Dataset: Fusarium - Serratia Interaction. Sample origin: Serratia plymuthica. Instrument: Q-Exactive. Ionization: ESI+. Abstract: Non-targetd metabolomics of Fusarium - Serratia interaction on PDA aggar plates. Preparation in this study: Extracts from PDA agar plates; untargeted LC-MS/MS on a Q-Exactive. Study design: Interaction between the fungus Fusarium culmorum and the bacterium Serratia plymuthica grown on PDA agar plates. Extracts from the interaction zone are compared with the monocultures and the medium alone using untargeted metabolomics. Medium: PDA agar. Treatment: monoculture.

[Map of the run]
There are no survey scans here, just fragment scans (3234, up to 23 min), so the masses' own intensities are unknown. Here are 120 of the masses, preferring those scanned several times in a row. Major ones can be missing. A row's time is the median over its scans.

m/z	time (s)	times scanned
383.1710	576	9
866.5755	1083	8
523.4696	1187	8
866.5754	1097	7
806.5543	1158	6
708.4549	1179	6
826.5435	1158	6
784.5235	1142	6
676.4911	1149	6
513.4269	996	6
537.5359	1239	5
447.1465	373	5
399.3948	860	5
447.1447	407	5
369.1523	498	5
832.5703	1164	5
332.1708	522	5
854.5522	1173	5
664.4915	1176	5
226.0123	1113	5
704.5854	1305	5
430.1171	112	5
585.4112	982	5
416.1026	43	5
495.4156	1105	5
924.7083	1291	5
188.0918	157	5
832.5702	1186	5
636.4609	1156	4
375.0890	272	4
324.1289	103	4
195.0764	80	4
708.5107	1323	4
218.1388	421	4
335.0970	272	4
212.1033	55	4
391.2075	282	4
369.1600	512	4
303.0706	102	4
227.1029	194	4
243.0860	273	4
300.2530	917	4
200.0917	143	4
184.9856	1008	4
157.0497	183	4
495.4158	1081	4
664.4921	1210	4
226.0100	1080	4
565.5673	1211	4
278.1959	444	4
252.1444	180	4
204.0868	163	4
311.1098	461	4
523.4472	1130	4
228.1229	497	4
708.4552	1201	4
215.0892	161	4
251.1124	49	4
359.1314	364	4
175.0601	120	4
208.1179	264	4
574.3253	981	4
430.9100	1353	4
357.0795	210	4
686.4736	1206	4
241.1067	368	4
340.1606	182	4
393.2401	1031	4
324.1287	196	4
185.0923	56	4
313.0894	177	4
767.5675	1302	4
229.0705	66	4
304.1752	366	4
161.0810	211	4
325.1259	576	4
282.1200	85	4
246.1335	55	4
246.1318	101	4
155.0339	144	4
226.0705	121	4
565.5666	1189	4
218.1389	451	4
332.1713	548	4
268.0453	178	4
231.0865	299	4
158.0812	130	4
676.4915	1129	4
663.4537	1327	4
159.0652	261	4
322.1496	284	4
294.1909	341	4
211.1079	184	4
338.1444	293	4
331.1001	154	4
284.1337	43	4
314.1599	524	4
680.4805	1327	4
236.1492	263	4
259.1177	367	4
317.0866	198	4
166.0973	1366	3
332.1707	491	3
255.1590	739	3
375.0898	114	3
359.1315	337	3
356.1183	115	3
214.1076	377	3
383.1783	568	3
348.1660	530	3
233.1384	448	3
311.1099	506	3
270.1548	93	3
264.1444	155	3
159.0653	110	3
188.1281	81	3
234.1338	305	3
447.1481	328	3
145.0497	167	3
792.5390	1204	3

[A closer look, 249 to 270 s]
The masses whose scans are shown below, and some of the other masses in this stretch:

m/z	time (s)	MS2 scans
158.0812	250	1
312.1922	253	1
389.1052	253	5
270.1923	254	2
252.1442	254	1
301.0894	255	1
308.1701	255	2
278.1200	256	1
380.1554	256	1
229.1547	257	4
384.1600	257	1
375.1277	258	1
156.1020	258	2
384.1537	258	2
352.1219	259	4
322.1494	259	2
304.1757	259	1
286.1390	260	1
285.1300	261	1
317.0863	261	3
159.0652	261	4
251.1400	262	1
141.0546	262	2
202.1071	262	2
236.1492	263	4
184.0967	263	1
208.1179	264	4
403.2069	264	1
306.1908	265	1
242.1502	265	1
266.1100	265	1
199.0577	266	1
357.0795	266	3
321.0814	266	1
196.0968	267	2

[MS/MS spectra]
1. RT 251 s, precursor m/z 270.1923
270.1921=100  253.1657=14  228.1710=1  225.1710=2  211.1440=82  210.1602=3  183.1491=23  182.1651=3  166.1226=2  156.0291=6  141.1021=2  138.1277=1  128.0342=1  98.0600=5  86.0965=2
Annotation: [M+H]+ of C12H23N5O2; a weak lead is cyclo(L-Leu-Arg), CC(C)CC1NC(=O)C(CCCNC(=N)N)NC1=O or something close to it. Likely class: Carboxylic acids and derivatives.
Possible structures for C12H23N5O2 [M+H]+ (probability): cyclo(L-Leu-Arg), CC(C)CC1NC(=O)C(CCCNC(=N)N)NC1=O: 0.36; CCC(C)C1NC(=O)C(CCCNC(=N)N)NC1=O (in silico): 0.08; something else: 0.56

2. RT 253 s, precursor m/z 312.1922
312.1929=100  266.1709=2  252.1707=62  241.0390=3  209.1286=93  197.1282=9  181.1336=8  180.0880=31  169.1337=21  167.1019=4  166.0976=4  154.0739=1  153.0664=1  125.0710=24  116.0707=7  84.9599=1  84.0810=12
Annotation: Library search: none. Formula: undetermined. Neutral losses: C2H4O2 to 252.1707. Fragments with one fitting formula: 169.1337 C9H17N2O+, 116.0707 C5H10NO2+, 84.0810 C5H10N+.

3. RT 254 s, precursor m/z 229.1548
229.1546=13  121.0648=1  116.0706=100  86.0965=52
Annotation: [M+H]+ of C11H20N2O3; a weak lead is H-Ile-Pro-OH, CCC(C)C(N)C(=O)N1CCCC1C(=O)O or something close to it.
Possible structures for C11H20N2O3 [M+H]+ (probability): H-Ile-Pro-OH, CCC(C)C(N)C(=O)N1CCCC1C(=O)O: 0.46; Leucylproline, CC(C)CC(N)C(=O)N1CCCC1C(=O)O: 0.24; something else: 0.30

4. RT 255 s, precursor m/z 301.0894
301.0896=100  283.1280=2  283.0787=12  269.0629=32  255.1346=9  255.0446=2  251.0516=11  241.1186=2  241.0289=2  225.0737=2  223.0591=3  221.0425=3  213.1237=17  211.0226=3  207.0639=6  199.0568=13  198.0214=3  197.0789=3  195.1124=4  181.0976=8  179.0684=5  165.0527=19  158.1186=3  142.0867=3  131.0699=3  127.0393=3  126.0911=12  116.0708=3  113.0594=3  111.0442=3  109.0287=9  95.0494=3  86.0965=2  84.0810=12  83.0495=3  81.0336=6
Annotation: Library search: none. Formula: undetermined. Neutral losses: H2O to 283.0787, CH4O to 269.0629. Fragments with one fitting formula: 111.0442 C6H7O2+, 109.0287 C6H5O2+, 84.0810 C5H10N+, 83.0495 C5H7O+, 81.0336 C5H5O+.

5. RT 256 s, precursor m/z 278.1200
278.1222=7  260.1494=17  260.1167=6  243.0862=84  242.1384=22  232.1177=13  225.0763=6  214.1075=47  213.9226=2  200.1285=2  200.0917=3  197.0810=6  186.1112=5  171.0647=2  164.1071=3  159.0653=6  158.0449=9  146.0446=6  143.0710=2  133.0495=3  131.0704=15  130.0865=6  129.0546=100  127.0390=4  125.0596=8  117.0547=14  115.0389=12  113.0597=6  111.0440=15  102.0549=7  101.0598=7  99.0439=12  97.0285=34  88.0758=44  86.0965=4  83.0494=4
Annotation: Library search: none. Formula: undetermined. Fragments with one fitting formula: 102.0549 C4H8NO2+, 101.0598 C5H9O2+, 97.0285 C5H5O2+, 88.0758 C4H10NO+.

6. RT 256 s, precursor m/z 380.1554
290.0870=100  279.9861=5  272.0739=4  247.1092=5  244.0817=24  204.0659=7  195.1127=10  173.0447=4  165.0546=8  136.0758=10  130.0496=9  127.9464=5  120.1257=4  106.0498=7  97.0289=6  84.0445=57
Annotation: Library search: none. Formula: undetermined. Fragments with one fitting formula: 136.0758 C8H10NO+, 130.0496 C5H8NO3+, 106.0498 C3H8NO3+, 97.0289 C5H5O2+, 84.0445 C4H6NO+.

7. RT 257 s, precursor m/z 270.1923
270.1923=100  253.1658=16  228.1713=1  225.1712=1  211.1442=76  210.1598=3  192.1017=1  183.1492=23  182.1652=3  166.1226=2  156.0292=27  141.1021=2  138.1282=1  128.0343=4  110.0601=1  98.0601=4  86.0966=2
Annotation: [M+H]+ of C12H23N5O2; a weak lead is cyclo(L-Leu-Arg), CC(C)CC1NC(=O)C(CCCNC(=N)N)NC1=O or something close to it.
Possible structures for C12H23N5O2 [M+H]+ (probability): cyclo(L-Leu-Arg), CC(C)CC1NC(=O)C(CCCNC(=N)N)NC1=O: 0.36; CCC(C)C1NC(=O)C(CCCNC(=N)N)NC1=O (in silico): 0.08; something else: 0.56

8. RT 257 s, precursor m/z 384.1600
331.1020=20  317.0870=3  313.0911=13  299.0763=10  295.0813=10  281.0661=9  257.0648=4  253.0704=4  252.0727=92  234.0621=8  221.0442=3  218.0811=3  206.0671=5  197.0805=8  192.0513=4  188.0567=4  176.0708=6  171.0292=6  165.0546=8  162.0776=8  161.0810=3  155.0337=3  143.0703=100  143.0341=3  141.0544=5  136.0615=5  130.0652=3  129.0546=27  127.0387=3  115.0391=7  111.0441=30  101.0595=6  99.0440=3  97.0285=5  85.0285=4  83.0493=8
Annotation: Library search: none. Formula: undetermined. Fragments with one fitting formula: 115.0391 C5H7O3+, 83.0493 C5H7O+.

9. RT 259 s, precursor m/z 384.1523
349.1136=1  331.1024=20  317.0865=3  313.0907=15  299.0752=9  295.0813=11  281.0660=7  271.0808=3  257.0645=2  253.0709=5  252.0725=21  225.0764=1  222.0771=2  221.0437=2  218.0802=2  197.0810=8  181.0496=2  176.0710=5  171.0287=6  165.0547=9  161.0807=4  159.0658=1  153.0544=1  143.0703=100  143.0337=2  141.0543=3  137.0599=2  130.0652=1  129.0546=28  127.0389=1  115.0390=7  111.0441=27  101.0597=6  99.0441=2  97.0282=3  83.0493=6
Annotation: Composition C14H26NO11+; not identified further.

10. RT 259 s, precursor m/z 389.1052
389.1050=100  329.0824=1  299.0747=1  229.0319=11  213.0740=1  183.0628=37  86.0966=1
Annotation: Ion C14H22NaO11+, likely [M+Na]+ of C14H22O11; structure open.

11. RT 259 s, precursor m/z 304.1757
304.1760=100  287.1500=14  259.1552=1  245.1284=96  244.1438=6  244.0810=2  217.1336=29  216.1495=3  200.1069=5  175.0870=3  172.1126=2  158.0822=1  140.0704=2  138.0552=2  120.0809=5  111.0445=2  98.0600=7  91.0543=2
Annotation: Likely N=C(N)NCCCC1NC(=O)C(Cc2ccccc2)NC1=O or a close isomer (C15H21N5O2, [M+H]+).

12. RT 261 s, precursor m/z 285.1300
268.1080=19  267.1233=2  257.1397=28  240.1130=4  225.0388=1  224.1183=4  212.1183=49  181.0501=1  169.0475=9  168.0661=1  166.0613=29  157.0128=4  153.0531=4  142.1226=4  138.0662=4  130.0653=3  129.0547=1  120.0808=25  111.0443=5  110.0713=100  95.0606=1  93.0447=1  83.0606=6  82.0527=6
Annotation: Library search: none. Formula: undetermined. Fragments with one fitting formula: 83.0606 C4H7N2+.

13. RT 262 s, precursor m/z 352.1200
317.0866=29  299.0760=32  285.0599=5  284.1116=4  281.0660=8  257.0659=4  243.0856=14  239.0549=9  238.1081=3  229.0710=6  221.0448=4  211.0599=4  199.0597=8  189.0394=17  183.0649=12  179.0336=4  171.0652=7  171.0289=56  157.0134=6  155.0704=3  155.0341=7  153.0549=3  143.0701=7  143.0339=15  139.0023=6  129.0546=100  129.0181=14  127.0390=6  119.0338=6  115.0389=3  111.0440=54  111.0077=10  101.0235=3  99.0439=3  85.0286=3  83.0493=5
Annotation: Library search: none. Formula: undetermined. Fragments with one fitting formula: 127.0390 C6H7O3+, 111.0077 C5H3O3+, 83.0493 C5H7O+.

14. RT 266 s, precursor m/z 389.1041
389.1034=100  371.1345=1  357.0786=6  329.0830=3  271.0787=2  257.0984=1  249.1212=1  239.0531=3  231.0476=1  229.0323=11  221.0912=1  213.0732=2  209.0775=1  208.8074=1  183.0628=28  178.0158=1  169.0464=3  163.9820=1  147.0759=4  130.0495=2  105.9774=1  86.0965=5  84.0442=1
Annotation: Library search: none. Ranked ion formulas (unconfirmed): C12H25N2O8S2+, score 0.08. Neutral losses: CH4O to 357.0786, C2H4O2 to 329.0830. Fragments with one fitting formula: 147.0759 C5H11N2O3+, 130.0495 C5H8NO3+, 86.0965 C5H12N+.

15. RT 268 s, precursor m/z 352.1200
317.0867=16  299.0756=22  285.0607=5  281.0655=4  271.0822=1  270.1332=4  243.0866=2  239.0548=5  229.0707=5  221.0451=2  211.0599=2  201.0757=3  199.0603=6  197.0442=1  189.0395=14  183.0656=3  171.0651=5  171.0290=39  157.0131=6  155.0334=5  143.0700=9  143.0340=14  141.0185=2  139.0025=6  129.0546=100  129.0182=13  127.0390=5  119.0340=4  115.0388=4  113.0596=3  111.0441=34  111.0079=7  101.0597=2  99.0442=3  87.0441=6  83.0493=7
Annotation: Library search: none. Ranked ion formulas (unconfirmed): C11H23NNaO10+, score 0.08. Fragments with one fitting formula: 111.0079 C5H3O3+, 87.0441 C4H7O2+, 83.0493 C5H7O+.

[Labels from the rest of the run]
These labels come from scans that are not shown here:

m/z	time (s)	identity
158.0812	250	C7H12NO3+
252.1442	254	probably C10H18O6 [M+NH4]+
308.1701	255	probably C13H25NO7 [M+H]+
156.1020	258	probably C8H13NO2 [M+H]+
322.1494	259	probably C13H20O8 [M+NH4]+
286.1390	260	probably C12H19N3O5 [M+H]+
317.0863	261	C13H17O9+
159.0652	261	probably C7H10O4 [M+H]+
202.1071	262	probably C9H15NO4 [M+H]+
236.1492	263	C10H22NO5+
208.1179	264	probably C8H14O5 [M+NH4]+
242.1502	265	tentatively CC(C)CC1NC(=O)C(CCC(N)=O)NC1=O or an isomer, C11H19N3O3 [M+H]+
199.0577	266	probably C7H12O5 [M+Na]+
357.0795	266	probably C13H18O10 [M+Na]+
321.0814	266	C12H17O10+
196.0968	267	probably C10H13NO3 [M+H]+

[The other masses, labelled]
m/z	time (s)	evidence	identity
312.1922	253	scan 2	not assigned
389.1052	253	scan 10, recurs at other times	probably C14H22O11 [M+Na]+ (perhaps background, or a peak's tail)
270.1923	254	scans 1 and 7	tentatively cyclo(L-Leu-Arg) or an isomer, C12H23N5O2 [M+H]+
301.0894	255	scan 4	not assigned
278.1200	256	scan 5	not assigned
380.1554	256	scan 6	not assigned
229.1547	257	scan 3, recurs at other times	tentatively H-Ile-Pro-OH or an isomer, C11H20N2O3 [M+H]+ (perhaps background, or a peak's tail)
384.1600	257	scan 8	not assigned
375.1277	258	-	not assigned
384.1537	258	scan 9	C14H26NO11+
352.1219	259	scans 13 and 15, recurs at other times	not assigned (perhaps background, or a peak's tail)
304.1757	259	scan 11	likely N=C(N)NCCCC1NC(=O)C(Cc2ccccc2)NC1=O or an isomer, C15H21N5O2 [M+H]+
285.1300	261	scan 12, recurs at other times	not assigned (perhaps background, or a peak's tail)
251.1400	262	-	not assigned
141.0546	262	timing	probably [M+H-H2O]+ of the molecule that gives 159.0652 (C7H10O4)
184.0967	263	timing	probably [M+H-H2O]+ of the molecule that gives 202.1071 (C9H15NO4)
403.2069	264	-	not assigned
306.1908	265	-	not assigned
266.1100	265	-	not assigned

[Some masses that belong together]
- At 261 s, 2 masses probably come from one molecule, C7H10O4: 159.0652 [M+H]+ and 141.0546 [M+H-H2O]+.
- At 262 s, 2 masses probably come from one molecule, C9H15NO4: 202.1071 [M+H]+ and 184.0967 [M+H-H2O]+.